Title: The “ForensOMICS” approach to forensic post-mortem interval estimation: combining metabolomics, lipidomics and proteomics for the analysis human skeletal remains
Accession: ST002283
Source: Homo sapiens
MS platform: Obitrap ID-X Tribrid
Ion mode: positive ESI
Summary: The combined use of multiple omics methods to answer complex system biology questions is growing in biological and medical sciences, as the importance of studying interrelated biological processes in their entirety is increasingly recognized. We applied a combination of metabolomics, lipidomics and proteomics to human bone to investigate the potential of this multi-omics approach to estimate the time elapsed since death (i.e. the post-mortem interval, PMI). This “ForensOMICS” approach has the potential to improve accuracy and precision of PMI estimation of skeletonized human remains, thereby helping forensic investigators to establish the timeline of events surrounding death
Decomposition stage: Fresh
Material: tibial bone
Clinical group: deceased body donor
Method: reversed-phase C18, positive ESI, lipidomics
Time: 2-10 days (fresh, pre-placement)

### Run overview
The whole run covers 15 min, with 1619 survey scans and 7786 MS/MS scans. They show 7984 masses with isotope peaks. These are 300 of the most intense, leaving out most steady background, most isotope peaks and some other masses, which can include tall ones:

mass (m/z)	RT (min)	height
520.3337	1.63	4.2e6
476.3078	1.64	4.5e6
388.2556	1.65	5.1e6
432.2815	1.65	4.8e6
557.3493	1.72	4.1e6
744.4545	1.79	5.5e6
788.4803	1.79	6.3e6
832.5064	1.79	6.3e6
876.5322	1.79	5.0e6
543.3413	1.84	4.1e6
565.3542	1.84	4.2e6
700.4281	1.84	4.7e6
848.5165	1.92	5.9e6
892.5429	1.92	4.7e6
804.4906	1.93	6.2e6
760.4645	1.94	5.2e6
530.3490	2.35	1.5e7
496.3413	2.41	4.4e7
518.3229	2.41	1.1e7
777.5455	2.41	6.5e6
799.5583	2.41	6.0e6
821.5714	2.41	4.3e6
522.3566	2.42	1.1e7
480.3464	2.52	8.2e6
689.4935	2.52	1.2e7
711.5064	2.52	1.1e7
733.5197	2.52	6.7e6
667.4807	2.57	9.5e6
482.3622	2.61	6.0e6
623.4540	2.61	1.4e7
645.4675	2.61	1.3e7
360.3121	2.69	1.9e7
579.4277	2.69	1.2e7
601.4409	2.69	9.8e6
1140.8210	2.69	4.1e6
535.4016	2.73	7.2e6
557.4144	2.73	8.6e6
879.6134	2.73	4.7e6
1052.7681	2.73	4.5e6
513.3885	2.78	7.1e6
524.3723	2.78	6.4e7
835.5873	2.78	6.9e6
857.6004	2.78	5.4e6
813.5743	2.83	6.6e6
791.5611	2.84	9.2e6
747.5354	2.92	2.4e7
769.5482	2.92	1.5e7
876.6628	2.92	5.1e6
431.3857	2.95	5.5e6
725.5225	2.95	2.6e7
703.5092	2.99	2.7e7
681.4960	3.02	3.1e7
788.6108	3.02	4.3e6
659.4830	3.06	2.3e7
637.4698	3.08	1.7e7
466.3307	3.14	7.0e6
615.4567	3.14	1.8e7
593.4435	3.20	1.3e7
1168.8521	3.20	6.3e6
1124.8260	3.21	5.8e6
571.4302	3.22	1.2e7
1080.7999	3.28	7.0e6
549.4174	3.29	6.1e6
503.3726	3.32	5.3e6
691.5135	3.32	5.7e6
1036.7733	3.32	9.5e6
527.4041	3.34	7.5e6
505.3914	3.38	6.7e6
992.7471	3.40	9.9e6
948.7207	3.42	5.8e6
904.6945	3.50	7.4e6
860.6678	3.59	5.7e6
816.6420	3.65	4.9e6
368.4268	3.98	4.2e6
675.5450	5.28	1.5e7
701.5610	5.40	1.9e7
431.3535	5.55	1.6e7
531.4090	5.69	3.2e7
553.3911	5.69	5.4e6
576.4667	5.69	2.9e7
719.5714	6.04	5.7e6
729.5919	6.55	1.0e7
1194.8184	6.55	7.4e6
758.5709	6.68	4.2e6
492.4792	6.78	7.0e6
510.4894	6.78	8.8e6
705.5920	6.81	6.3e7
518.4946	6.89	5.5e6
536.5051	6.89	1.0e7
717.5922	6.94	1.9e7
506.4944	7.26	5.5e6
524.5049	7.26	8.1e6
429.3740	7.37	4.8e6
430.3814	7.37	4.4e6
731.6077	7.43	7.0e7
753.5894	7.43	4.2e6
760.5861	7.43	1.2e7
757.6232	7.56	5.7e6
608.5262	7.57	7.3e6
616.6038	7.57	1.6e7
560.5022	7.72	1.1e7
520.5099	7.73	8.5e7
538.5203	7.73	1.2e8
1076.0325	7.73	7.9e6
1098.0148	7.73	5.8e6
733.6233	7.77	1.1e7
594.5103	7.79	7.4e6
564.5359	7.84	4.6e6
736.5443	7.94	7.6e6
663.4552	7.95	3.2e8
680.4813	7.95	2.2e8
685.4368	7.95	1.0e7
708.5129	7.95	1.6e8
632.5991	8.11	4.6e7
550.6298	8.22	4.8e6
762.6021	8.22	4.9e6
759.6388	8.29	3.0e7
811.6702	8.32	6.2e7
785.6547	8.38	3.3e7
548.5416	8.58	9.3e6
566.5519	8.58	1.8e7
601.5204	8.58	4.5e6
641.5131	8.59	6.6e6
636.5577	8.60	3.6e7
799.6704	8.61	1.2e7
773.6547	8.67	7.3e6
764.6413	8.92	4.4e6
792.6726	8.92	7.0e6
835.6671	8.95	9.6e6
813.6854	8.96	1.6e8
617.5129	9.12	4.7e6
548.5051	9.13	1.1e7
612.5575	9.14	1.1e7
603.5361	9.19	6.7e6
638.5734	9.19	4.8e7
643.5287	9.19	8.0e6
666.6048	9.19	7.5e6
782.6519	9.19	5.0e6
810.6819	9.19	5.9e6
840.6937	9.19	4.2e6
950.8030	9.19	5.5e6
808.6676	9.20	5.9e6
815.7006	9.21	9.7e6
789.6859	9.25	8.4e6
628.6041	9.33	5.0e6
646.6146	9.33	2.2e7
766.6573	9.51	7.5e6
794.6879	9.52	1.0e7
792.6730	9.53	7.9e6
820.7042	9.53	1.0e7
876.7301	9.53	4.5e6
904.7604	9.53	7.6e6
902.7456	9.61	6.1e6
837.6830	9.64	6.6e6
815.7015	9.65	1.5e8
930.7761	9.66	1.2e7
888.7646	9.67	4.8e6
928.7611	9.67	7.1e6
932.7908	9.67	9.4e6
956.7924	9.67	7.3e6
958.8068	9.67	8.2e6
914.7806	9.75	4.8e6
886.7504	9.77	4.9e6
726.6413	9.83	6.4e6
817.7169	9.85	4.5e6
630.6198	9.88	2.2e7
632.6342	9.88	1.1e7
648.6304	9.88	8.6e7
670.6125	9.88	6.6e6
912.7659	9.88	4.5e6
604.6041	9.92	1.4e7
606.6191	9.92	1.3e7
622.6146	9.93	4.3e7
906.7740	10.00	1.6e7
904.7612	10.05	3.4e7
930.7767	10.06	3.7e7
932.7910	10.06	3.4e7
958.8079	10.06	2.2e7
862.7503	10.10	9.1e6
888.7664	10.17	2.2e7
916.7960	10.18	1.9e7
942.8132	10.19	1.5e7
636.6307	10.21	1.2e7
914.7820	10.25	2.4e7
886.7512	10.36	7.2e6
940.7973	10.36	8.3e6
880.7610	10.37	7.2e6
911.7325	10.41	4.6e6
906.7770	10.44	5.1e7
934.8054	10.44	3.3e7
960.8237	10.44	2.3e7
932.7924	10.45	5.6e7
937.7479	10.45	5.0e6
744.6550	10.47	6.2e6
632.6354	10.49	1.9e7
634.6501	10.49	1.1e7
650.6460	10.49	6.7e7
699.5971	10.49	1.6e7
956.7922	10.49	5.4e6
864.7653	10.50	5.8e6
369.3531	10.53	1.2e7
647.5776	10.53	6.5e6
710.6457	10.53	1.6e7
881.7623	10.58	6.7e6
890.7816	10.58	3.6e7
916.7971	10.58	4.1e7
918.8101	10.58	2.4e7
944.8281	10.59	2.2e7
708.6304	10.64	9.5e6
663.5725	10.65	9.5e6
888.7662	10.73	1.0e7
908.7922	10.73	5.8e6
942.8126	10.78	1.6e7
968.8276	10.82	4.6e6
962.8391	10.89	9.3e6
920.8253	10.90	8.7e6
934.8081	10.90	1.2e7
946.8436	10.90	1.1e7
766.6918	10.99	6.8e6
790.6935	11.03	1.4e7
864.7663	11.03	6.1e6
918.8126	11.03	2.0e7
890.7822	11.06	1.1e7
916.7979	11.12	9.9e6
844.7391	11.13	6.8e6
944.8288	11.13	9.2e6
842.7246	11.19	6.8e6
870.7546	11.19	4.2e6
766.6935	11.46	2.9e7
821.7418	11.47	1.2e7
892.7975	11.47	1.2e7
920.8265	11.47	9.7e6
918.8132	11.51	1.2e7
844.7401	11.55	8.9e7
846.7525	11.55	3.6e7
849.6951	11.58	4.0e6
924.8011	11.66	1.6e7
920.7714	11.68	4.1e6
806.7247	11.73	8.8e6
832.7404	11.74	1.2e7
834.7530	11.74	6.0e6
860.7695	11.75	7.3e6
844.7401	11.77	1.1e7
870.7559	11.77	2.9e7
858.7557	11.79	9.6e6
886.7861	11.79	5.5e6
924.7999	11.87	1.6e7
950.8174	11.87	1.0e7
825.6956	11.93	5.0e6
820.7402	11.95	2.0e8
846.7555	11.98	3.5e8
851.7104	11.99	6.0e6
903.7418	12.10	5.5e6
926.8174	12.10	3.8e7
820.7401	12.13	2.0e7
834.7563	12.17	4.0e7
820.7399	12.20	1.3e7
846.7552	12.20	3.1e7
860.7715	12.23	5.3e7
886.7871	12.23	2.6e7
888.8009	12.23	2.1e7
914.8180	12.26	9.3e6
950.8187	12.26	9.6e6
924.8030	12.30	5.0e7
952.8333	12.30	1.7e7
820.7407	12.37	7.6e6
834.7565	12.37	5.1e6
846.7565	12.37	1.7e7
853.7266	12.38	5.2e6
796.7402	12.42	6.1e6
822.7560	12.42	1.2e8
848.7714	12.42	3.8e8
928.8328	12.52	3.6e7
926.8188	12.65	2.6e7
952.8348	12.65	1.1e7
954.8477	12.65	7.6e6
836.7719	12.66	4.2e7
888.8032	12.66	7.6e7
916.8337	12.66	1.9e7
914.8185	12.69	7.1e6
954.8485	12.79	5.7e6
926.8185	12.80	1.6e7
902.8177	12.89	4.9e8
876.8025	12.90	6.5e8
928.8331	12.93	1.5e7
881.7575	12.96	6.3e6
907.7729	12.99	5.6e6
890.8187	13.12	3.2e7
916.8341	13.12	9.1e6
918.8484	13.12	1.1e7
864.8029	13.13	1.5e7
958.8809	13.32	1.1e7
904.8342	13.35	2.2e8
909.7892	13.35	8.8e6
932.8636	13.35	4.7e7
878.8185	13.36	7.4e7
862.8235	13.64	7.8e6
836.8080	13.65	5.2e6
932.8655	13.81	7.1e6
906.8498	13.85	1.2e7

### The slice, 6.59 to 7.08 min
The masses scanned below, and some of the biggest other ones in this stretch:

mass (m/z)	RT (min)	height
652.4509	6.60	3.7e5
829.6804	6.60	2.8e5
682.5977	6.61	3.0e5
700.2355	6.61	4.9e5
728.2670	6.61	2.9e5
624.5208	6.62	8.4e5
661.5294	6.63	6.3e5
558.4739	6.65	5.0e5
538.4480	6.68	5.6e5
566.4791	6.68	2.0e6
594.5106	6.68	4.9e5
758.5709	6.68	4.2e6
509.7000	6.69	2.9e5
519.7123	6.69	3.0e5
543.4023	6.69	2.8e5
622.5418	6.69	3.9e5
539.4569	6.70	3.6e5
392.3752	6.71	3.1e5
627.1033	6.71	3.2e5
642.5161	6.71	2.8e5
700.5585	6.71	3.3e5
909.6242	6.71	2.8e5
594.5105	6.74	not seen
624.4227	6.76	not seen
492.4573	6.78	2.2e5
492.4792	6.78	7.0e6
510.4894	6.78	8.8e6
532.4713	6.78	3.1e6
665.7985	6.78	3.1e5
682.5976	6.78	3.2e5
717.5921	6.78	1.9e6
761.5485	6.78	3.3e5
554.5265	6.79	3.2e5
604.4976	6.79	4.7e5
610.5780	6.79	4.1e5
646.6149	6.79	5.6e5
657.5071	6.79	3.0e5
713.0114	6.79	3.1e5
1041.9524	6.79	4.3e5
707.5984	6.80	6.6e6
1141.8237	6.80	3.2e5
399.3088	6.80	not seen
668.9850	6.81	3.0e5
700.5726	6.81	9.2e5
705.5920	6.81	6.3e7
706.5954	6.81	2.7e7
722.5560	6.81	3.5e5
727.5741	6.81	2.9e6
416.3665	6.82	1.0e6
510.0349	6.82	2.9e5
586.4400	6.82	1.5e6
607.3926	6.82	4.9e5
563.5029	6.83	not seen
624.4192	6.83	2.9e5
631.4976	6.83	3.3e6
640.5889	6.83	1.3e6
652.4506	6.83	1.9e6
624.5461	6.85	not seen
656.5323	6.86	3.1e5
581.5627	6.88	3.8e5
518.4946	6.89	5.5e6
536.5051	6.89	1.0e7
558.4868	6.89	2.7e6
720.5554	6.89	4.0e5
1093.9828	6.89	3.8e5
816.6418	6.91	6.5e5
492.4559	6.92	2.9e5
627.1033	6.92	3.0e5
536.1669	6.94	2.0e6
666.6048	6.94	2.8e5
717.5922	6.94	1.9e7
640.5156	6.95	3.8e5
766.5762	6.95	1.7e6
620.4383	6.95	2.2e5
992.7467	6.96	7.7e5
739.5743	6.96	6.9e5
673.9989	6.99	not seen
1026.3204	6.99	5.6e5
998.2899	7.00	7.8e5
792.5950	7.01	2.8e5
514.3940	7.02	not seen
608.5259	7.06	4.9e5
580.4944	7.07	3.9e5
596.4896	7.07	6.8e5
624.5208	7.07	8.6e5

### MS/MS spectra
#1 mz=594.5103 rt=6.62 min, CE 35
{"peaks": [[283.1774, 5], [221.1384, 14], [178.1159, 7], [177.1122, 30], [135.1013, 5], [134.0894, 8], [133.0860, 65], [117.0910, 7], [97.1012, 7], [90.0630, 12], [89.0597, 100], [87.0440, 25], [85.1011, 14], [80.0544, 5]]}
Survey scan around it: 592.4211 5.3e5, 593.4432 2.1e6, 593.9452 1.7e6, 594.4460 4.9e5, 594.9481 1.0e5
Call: Ion C36H68NO5+, likely [M+NH4]+ of C36H64O5; structure open. This scan alone may not settle the call. (p = 0.76).
Peaks: m/z 135.1013 C6H15O3+; m/z 117.0910 C6H13O2+; m/z 97.1012 C7H13+; m/z 87.0440 C4H7O2+; m/z 85.1011 C6H13+

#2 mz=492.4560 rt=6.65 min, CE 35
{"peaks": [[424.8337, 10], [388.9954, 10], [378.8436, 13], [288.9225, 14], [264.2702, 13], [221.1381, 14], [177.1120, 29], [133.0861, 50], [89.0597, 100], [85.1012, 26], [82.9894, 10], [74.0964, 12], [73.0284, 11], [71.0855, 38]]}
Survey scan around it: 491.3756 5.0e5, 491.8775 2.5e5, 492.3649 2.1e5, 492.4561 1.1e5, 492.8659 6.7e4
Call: Small ions: 89.0597 C4H9O2+, 85.1012 C6H13+, 74.0964 C4H12N+, 73.0284 C3H5O2+, 71.0855 C5H11+. Commonly read as 89.0597 (polyethylene glycol unit), though other structures fit. The spectrum may be mixed.

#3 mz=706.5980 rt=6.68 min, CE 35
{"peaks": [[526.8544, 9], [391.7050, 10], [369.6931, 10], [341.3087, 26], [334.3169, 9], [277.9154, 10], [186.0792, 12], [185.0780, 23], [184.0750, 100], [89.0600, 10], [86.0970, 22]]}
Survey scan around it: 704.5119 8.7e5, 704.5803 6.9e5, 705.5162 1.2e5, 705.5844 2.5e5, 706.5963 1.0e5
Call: Likely the lipid SM 34:0;O2 (C39H81N2O6P, [M+H]+). The selected precursor is its M+1 isotope peak. (p = 0.73)

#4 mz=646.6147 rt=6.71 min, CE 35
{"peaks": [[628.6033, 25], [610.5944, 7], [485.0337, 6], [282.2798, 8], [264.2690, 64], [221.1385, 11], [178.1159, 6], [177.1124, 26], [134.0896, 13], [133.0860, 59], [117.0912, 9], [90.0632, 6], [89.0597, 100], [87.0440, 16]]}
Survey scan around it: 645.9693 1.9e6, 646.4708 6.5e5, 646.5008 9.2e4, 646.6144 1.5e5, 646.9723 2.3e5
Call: Small ions: 117.0912 C6H13O2+, 89.0597 C4H9O2+, 87.0440 C4H7O2+. Commonly read as 89.0597 (polyethylene glycol unit), though other structures fit. The spectrum may be mixed.

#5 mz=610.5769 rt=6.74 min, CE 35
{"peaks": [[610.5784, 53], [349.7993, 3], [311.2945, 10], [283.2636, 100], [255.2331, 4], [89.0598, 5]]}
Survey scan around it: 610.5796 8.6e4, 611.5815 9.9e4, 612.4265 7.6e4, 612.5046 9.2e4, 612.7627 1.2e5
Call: Small ions: 89.0598 C4H9O2+.

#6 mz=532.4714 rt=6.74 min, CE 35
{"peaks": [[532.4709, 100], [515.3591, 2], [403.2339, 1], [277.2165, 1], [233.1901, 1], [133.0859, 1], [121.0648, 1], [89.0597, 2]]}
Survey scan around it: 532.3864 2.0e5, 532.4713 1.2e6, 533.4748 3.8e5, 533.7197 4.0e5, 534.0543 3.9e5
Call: Composition C32H63NNaO3+; not identified further. (p = 0.98). Likely class: Sphingolipids. This ion alone may not settle the call.
Peaks: m/z 532.4709 precursor; m/z 277.2165 C18H29O2+; m/z 233.1901 C16H25O+; m/z 121.0648 C8H9O+

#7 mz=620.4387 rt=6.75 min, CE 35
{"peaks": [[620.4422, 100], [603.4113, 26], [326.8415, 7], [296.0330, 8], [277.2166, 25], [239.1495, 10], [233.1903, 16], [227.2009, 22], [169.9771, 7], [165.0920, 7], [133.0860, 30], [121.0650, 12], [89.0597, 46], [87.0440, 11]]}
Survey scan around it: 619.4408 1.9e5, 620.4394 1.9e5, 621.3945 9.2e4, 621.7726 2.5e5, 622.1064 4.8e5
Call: Mass differences fit NH3 to 603.4113. Small ions: 121.0650 C8H9O+, 89.0597 C4H9O2+, 87.0440 C4H7O2+. Commonly read as 89.0597 (polyethylene glycol unit), though other structures fit.

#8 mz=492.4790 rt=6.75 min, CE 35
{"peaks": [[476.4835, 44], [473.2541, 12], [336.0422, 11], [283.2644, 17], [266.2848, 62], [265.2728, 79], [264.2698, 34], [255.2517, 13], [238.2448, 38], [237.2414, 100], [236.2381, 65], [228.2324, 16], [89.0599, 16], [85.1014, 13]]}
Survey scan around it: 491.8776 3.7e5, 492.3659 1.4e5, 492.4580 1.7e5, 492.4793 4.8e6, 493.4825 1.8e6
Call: Composition C32H62NO2+; not identified further. This ion alone may not settle the call. Much of the strong signal is not assigned to this ion.

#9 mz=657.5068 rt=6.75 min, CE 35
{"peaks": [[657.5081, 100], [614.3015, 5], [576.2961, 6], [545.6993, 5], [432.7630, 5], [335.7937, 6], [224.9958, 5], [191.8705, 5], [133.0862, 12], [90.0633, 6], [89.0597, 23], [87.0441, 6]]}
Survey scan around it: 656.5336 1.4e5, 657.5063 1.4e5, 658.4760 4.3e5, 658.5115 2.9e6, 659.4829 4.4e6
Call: Small ions: 89.0597 C4H9O2+, 87.0441 C4H7O2+. Commonly read as 89.0597 (polyethylene glycol unit), though other structures fit.

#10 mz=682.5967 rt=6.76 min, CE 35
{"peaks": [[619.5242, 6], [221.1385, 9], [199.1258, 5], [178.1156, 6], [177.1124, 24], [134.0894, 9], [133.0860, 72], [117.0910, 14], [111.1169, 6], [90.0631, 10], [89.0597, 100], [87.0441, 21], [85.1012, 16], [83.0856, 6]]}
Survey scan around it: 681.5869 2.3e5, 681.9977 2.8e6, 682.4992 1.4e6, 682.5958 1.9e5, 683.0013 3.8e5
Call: Ion formula probably C41H80NO6+. (p = 0.61) The spectrum may be mixed.
Peaks: m/z 117.0910 C6H13O2+; m/z 111.1169 C8H15+; m/z 87.0441 C4H7O2+; m/z 85.1012 C6H13+; m/z 83.0856 C6H11+

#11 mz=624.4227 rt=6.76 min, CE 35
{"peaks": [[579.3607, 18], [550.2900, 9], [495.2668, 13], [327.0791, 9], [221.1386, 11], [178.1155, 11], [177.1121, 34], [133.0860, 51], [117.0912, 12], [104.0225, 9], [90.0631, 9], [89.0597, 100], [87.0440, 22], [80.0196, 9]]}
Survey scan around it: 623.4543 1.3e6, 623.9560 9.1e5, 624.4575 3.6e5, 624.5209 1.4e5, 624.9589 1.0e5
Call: Small ions: 117.0912 C6H13O2+, 89.0597 C4H9O2+, 87.0440 C4H7O2+. Commonly read as 89.0597 (polyethylene glycol unit), though other structures fit.

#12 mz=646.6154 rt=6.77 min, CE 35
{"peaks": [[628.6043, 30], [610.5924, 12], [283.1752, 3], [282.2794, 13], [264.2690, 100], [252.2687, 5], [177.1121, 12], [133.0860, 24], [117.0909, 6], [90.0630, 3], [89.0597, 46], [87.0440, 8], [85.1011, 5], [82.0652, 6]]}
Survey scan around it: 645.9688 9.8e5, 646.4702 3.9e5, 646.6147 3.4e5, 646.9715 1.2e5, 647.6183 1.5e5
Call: Ion formula probably C42H80NO3+. The call may need more than this one scan. (p = 0.68) The spectrum may be mixed.
Peaks: m/z 628.6043 C42H78NO2+ loss of H2O; m/z 610.5924 C42H76NO+ loss of 2 H2O; m/z 282.2794 C18H36NO+; m/z 264.2690 C18H34N+; m/z 252.2687 C17H34N+; m/z 117.0909 C6H13O2+; m/z 87.0440 C4H7O2+; m/z 85.1011 C6H13+; m/z 82.0652 C5H8N+

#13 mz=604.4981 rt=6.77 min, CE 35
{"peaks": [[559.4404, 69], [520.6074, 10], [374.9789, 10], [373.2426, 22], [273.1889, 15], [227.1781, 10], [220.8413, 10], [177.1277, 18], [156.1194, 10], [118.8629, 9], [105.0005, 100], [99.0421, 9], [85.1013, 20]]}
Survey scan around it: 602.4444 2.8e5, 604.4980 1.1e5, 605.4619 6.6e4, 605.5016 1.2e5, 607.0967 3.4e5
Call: Mass differences fit C2H7N to 559.4404. Small ions: 85.1013 C6H13+.

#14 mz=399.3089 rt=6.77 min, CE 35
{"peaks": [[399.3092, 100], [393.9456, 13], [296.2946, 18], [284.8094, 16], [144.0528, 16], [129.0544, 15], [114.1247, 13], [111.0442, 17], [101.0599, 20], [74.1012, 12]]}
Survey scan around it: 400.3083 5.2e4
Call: Ion formula probably C21H44NaO5+. This ion alone may not settle the call.

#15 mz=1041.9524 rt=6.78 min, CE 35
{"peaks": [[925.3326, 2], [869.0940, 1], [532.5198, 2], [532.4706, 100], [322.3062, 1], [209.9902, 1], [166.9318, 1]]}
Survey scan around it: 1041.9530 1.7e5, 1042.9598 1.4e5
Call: Comes out with scan 6, and the two masses fit one molecule, C32H63NO3, as [M+Na]+ there and [2M+Na]+ here. That would make the ion C64H126N2NaO6+.

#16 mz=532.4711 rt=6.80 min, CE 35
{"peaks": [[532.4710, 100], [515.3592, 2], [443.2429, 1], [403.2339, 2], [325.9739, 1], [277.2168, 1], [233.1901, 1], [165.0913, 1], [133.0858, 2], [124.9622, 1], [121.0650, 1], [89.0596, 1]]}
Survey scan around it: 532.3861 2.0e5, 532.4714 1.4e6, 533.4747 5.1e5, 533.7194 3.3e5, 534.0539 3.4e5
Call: Tentatively the lipid Cer 32:1;O2 (C32H63NO3, [M+Na]+). This ion alone may not settle the call. (p = 0.54).
Peaks: m/z 532.4710 precursor; m/z 277.2168 C18H29O2+; m/z 233.1901 C16H25O+; m/z 165.0913 C10H13O2+; m/z 121.0650 C8H9O+

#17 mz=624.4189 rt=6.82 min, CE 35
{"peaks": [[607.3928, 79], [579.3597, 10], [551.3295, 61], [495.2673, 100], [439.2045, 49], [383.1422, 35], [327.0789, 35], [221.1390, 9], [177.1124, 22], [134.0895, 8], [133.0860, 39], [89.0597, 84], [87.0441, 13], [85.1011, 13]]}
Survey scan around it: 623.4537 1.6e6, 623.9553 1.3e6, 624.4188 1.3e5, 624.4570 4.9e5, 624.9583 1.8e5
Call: Mass differences fit NH3 to 607.3928. Small ions: 89.0597 C4H9O2+, 87.0441 C4H7O2+, 85.1011 C6H13+. Commonly read as 89.0597 (polyethylene glycol unit), though other structures fit. The spectrum may be mixed.

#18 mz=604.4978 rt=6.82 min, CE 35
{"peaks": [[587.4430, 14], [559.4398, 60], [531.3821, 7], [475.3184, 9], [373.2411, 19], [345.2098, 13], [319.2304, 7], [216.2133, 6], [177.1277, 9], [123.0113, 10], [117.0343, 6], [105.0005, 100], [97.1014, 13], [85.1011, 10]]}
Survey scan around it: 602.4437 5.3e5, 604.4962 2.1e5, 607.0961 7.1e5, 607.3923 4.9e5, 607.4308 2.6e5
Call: Ion formula probably C34H70NO5S+. (p = 0.67).
Peaks: m/z 559.4398 C32H63O5S+ loss of C2H7N; m/z 319.2304 C17H35O3S+; m/z 177.1277 C12H17O+; m/z 123.0113 C3H7O3S+; m/z 117.0343 C8H5O+; m/z 105.0005 C3H5O2S+; m/z 97.1014 C7H13+; m/z 85.1011 C6H13+
Chance of each structure for C34H66O5S [M+NH4]+: CCCCCCCCCCCCCCOC(=O)CCS(=O)CCC(=O)OCCCCCCCCCCCCCC (in silico) (18%); something else (82%)

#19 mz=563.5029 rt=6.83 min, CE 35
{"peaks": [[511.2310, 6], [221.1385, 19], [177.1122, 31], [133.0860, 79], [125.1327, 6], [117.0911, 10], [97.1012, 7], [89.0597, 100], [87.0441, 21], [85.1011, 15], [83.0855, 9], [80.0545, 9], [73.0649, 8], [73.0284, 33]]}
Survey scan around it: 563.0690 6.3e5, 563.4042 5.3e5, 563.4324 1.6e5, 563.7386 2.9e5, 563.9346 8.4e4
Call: Ion formula probably C36H67O4+. (p = 0.82).
Peaks: m/z 125.1327 C9H17+; m/z 117.0911 C6H13O2+; m/z 97.1012 C7H13+; m/z 87.0441 C4H7O2+; m/z 85.1011 C6H13+; m/z 83.0855 C6H11+; m/z 73.0649 C4H9O+; m/z 73.0284 C3H5O2+

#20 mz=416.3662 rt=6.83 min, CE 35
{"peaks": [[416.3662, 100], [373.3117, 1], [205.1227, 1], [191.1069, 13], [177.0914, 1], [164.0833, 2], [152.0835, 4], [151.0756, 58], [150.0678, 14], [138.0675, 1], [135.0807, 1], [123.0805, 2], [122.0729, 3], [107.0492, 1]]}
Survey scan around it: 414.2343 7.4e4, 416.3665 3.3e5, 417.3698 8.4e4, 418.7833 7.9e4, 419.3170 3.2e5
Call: Small ions: 151.0756 C9H11O2+. Formula candidates: C24H51NO2P+ 0.38.

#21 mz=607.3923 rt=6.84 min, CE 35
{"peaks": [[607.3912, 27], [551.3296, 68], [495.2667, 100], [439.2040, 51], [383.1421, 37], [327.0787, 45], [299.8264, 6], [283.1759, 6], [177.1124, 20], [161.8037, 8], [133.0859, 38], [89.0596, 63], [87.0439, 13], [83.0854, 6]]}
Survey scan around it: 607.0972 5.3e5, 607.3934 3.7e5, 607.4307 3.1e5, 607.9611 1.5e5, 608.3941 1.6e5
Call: Ion formula probably C38H56O4P+. (p = 0.53) The spectrum may be mixed.
Peaks: m/z 607.3912 precursor; m/z 551.3296 C34H48O4P+ loss of C4H8; m/z 495.2667 C30H40O4P+; m/z 439.2040 C26H32O4P+; m/z 383.1421 C22H24O4P+; m/z 327.0787 C18H16O4P+; m/z 83.0854 C6H11+

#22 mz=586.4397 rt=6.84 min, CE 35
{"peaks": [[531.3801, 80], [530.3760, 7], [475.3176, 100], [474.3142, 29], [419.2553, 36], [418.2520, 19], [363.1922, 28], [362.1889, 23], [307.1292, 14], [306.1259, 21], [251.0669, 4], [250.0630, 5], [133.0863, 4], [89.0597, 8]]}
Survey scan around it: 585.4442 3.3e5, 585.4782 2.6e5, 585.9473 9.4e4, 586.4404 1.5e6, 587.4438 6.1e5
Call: Ion formula probably C36H61NO3P+. This scan alone may not settle the call.

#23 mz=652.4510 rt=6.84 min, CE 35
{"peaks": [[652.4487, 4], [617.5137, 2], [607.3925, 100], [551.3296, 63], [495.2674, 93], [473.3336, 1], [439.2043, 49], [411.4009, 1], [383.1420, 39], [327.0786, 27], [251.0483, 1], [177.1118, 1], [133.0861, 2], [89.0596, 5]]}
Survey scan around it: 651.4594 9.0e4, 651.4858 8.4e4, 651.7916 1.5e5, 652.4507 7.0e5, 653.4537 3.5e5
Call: Mass differences fit C2H7N to 607.3925. Formula candidates: C40H63NO4P+ 0.10.

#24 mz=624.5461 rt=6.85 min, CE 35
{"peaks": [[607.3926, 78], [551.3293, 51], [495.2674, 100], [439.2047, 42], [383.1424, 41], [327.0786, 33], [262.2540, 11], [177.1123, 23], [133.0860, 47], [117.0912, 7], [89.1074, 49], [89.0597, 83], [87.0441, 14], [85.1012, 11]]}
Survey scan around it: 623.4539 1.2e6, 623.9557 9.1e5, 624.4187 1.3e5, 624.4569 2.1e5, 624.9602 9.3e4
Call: Small ions: 117.0912 C6H13O2+, 89.1074 C4H13N2+, 89.0597 C4H9O2+, 87.0441 C4H7O2+, 85.1012 C6H13+. Commonly read as 89.0597 (polyethylene glycol unit), though other structures fit.

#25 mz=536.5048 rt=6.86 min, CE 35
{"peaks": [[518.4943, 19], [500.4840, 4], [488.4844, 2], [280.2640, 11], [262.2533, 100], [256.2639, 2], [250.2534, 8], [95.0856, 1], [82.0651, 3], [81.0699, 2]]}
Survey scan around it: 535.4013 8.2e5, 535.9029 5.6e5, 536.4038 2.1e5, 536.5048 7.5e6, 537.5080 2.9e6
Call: Tentatively the lipid Cer 34:2;O2 (C34H65NO3, [M+H]+). (p = 0.51).
Peaks: m/z 518.4943 C34H64NO2+ loss of H2O; m/z 280.2640 C18H34NO+; m/z 262.2533 C18H32N+; m/z 250.2534 C17H32N+

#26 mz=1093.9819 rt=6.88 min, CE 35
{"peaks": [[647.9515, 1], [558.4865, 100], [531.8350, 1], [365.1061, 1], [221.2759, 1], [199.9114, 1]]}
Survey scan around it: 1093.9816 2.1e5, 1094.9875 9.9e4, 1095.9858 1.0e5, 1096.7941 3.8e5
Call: Comes out with scan 25, and the two masses fit one molecule, C34H65NO3, as [M+H]+ there and [2M+Na]+ here. The ion is then C68H130N2NaO6+.

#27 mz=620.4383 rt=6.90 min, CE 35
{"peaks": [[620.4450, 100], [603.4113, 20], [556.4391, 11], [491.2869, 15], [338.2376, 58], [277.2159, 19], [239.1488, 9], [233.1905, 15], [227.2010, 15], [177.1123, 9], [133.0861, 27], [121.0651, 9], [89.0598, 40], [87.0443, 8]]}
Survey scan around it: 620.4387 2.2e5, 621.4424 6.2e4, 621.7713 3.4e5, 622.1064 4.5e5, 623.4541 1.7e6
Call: Mass differences fit NH3 to 603.4113. Small ions: 121.0651 C8H9O+, 89.0598 C4H9O2+, 87.0443 C4H7O2+. Commonly read as 89.0598 (polyethylene glycol unit), though other structures fit.

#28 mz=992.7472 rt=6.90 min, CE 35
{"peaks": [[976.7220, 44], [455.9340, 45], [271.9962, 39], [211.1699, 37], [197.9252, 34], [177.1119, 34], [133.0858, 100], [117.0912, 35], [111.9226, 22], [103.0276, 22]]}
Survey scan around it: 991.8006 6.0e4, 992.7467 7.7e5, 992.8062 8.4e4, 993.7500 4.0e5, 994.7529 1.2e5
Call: Small ions: 117.0912 C6H13O2+.

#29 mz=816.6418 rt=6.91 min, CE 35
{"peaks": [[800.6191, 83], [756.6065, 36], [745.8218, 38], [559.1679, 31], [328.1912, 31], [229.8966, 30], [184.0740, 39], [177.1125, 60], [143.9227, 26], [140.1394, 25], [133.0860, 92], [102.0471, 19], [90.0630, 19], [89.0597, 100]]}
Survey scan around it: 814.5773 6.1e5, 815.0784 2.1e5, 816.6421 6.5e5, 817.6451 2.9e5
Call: Small ions: 89.0597 C4H9O2+. Commonly read as 89.0597 (polyethylene glycol unit), though other structures fit.

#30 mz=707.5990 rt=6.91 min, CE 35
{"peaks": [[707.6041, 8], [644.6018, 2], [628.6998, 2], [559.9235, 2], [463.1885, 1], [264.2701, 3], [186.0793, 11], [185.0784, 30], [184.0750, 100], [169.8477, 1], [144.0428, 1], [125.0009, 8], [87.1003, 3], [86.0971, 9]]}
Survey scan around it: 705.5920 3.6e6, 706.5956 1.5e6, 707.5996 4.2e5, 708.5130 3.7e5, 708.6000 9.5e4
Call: Ion formula probably C39H82N2O6P+. The selected precursor is its M+2 isotope peak. (p = 0.70)

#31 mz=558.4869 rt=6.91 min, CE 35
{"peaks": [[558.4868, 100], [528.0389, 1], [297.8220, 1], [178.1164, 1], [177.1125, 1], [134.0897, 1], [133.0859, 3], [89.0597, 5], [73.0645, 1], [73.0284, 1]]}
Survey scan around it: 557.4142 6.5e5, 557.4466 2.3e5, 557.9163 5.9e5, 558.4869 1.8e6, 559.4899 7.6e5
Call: Comes out with scan 25, and together they fit one molecule, C34H65NO3, as [M+H]+ there and [M+Na]+ here. Likely the lipid Cer 34:2;O2 (C34H65NO3, [M+Na]+). This ion alone may not settle the call. (p = 0.71).
Peaks: m/z 558.4868 precursor; m/z 73.0645 C4H9O+; m/z 73.0284 C3H5O2+

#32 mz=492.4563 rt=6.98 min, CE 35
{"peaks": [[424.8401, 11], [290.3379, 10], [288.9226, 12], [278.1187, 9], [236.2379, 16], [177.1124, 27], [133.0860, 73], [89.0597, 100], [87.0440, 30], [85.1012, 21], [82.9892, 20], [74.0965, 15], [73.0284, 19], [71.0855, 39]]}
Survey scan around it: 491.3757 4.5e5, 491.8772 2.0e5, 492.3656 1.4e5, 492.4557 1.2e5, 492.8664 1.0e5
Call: Small ions: 89.0597 C4H9O2+, 87.0440 C4H7O2+, 85.1012 C6H13+, 74.0965 C4H12N+, 73.0284 C3H5O2+, 71.0855 C5H11+. Commonly read as 89.0597 (polyethylene glycol unit), though other structures fit. The spectrum may be mixed.

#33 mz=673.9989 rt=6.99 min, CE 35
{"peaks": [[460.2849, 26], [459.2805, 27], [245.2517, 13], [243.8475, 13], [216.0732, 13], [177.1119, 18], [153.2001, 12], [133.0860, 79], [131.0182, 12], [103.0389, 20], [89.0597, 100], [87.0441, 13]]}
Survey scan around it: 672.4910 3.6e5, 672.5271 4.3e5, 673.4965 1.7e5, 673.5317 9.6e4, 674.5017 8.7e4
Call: Small ions: 103.0389 C4H7O3+, 89.0597 C4H9O2+, 87.0441 C4H7O2+. Commonly read as 89.0597 (polyethylene glycol unit), though other structures fit.

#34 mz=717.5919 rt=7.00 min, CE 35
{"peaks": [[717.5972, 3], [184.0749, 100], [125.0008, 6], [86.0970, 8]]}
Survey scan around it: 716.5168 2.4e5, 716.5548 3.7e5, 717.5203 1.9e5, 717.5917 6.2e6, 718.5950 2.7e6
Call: Tentatively the lipid SM 35:1;O2 (C40H82N2O6P, [M]+). (p = 0.54).
Peaks: m/z 717.5972 precursor; m/z 184.0749 C12H10NO+; m/z 125.0008 C2H6O4P+; m/z 86.0970 C5H12N+

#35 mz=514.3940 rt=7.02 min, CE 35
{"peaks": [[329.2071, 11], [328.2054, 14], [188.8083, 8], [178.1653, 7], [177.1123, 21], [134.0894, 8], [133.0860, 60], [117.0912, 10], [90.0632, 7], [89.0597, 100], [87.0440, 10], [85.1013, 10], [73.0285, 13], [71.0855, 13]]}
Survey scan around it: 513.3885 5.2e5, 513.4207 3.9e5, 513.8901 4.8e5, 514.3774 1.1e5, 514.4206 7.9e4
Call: Small ions: 117.0912 C6H13O2+, 89.0597 C4H9O2+, 87.0440 C4H7O2+, 85.1013 C6H13+, 73.0285 C3H5O2+, 71.0855 C5H11+. Commonly read as 89.0597 (polyethylene glycol unit), though other structures fit.

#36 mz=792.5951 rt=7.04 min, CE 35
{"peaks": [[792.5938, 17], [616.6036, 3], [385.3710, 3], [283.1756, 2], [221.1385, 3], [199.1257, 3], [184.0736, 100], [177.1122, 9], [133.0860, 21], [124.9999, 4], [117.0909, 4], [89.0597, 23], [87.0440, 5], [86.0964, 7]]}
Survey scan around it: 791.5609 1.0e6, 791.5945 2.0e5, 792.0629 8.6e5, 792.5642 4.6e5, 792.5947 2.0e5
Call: Small ions: 89.0597 C4H9O2+, 86.0964 C5H12N+. Commonly read as 89.0597 (polyethylene glycol unit), though other structures fit. The spectrum may be mixed.

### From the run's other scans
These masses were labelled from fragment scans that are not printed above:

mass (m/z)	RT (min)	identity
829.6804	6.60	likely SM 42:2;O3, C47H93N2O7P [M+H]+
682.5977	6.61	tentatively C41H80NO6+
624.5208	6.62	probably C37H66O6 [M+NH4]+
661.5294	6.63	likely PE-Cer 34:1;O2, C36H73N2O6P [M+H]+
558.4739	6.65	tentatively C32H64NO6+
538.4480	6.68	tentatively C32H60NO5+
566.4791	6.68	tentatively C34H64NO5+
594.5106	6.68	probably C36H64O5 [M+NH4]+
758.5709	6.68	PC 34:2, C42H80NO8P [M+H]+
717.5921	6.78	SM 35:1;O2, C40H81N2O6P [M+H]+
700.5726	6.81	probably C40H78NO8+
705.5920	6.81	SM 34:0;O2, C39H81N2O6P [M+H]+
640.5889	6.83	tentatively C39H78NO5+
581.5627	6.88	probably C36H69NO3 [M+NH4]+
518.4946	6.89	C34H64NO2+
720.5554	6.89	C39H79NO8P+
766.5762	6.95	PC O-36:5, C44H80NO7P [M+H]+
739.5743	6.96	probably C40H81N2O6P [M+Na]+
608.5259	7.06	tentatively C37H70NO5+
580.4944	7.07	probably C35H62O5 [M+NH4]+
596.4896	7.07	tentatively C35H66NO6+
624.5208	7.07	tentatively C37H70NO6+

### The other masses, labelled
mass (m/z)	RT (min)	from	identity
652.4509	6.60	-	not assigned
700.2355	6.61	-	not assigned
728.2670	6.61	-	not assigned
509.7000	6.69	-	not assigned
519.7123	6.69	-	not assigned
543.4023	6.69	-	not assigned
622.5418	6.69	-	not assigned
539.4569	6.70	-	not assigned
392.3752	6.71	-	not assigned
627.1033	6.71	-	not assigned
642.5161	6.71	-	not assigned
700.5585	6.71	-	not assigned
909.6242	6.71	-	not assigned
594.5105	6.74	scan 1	probably C36H64O5 [M+NH4]+ (not in the survey scan, so doubtful)
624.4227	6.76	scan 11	not assigned
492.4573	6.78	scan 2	not assigned
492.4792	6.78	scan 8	probably C32H62NO2+ (the spectrum may be mixed)
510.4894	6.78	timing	probably [M+H]+ of the molecule that gives 532.4713 (tentatively Cer 32:1;O2)
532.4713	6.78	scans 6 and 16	tentatively Cer 32:1;O2, C32H63NO3 [M+Na]+
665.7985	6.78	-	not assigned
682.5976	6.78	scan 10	tentatively C41H80NO6+ (the spectrum may be mixed)
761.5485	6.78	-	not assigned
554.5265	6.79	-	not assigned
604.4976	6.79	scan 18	tentatively C34H70NO5S+
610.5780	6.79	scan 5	not assigned
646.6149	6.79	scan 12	tentatively C42H80NO3+ (the spectrum may be mixed)
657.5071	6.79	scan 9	not assigned
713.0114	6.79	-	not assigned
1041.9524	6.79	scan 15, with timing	probably [2M+Na]+ of the molecule that gives 532.4713 (tentatively Cer 32:1;O2)
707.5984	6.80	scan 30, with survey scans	probably an isotope peak of 705.5920
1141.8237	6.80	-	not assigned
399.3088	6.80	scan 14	tentatively C21H44NaO5+ (not in the survey scan, so doubtful)
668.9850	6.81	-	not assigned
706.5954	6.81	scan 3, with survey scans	probably an isotope peak of 705.5920
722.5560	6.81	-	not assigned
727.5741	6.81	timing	probably [M+Na]+ of the molecule that gives 705.5920 (SM 34:0;O2)
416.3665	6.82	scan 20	not assigned
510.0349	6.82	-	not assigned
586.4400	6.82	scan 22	tentatively C36H61NO3P+
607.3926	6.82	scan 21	tentatively C38H56O4P+ (the spectrum may be mixed)
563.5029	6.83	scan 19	tentatively C36H67O4+ (not in the survey scan, so doubtful)
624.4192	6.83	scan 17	not assigned
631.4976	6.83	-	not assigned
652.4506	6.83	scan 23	not assigned
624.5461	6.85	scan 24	not assigned
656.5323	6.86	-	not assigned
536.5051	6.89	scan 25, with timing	probably [M+H]+ of the molecule that gives 558.4868 (likely Cer 34:2;O2)
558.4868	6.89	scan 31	likely Cer 34:2;O2, C34H65NO3 [M+Na]+
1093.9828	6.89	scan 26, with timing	probably [2M+Na]+ of the molecule that gives 558.4868 (likely Cer 34:2;O2)
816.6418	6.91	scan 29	not assigned
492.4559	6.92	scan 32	not assigned
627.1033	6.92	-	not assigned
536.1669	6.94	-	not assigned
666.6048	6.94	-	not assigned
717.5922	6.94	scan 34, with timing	tentatively SM 35:1;O2, C40H82N2O6P [M]+, though it may just be [M+H]+ of the molecule that gives 739.5743 (C40H81N2O6P)
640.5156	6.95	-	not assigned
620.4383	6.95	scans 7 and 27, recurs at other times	not assigned (perhaps background, or a peak's tail)
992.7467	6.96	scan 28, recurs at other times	not assigned (perhaps background, or a peak's tail)
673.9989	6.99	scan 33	not assigned
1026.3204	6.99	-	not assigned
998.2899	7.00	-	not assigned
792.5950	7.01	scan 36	not assigned
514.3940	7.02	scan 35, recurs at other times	not assigned (perhaps background, or a peak's tail)

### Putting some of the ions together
- At 6.78 min, 3 masses probably come from one molecule, tentatively Cer 32:1;O2 (C32H63NO3): 532.4713 [M+Na]+, 510.4894 [M+H]+ and 1041.9524 [2M+Na]+.
- At 6.81 min, 2 masses probably come from one molecule, SM 34:0;O2 (C39H81N2O6P): 705.5920 [M+H]+ and 727.5741 [M+Na]+.
- At 6.89 min, 3 masses probably come from one molecule, likely Cer 34:2;O2 (C34H65NO3): 558.4868 [M+Na]+, 536.5051 [M+H]+ and 1093.9828 [2M+Na]+.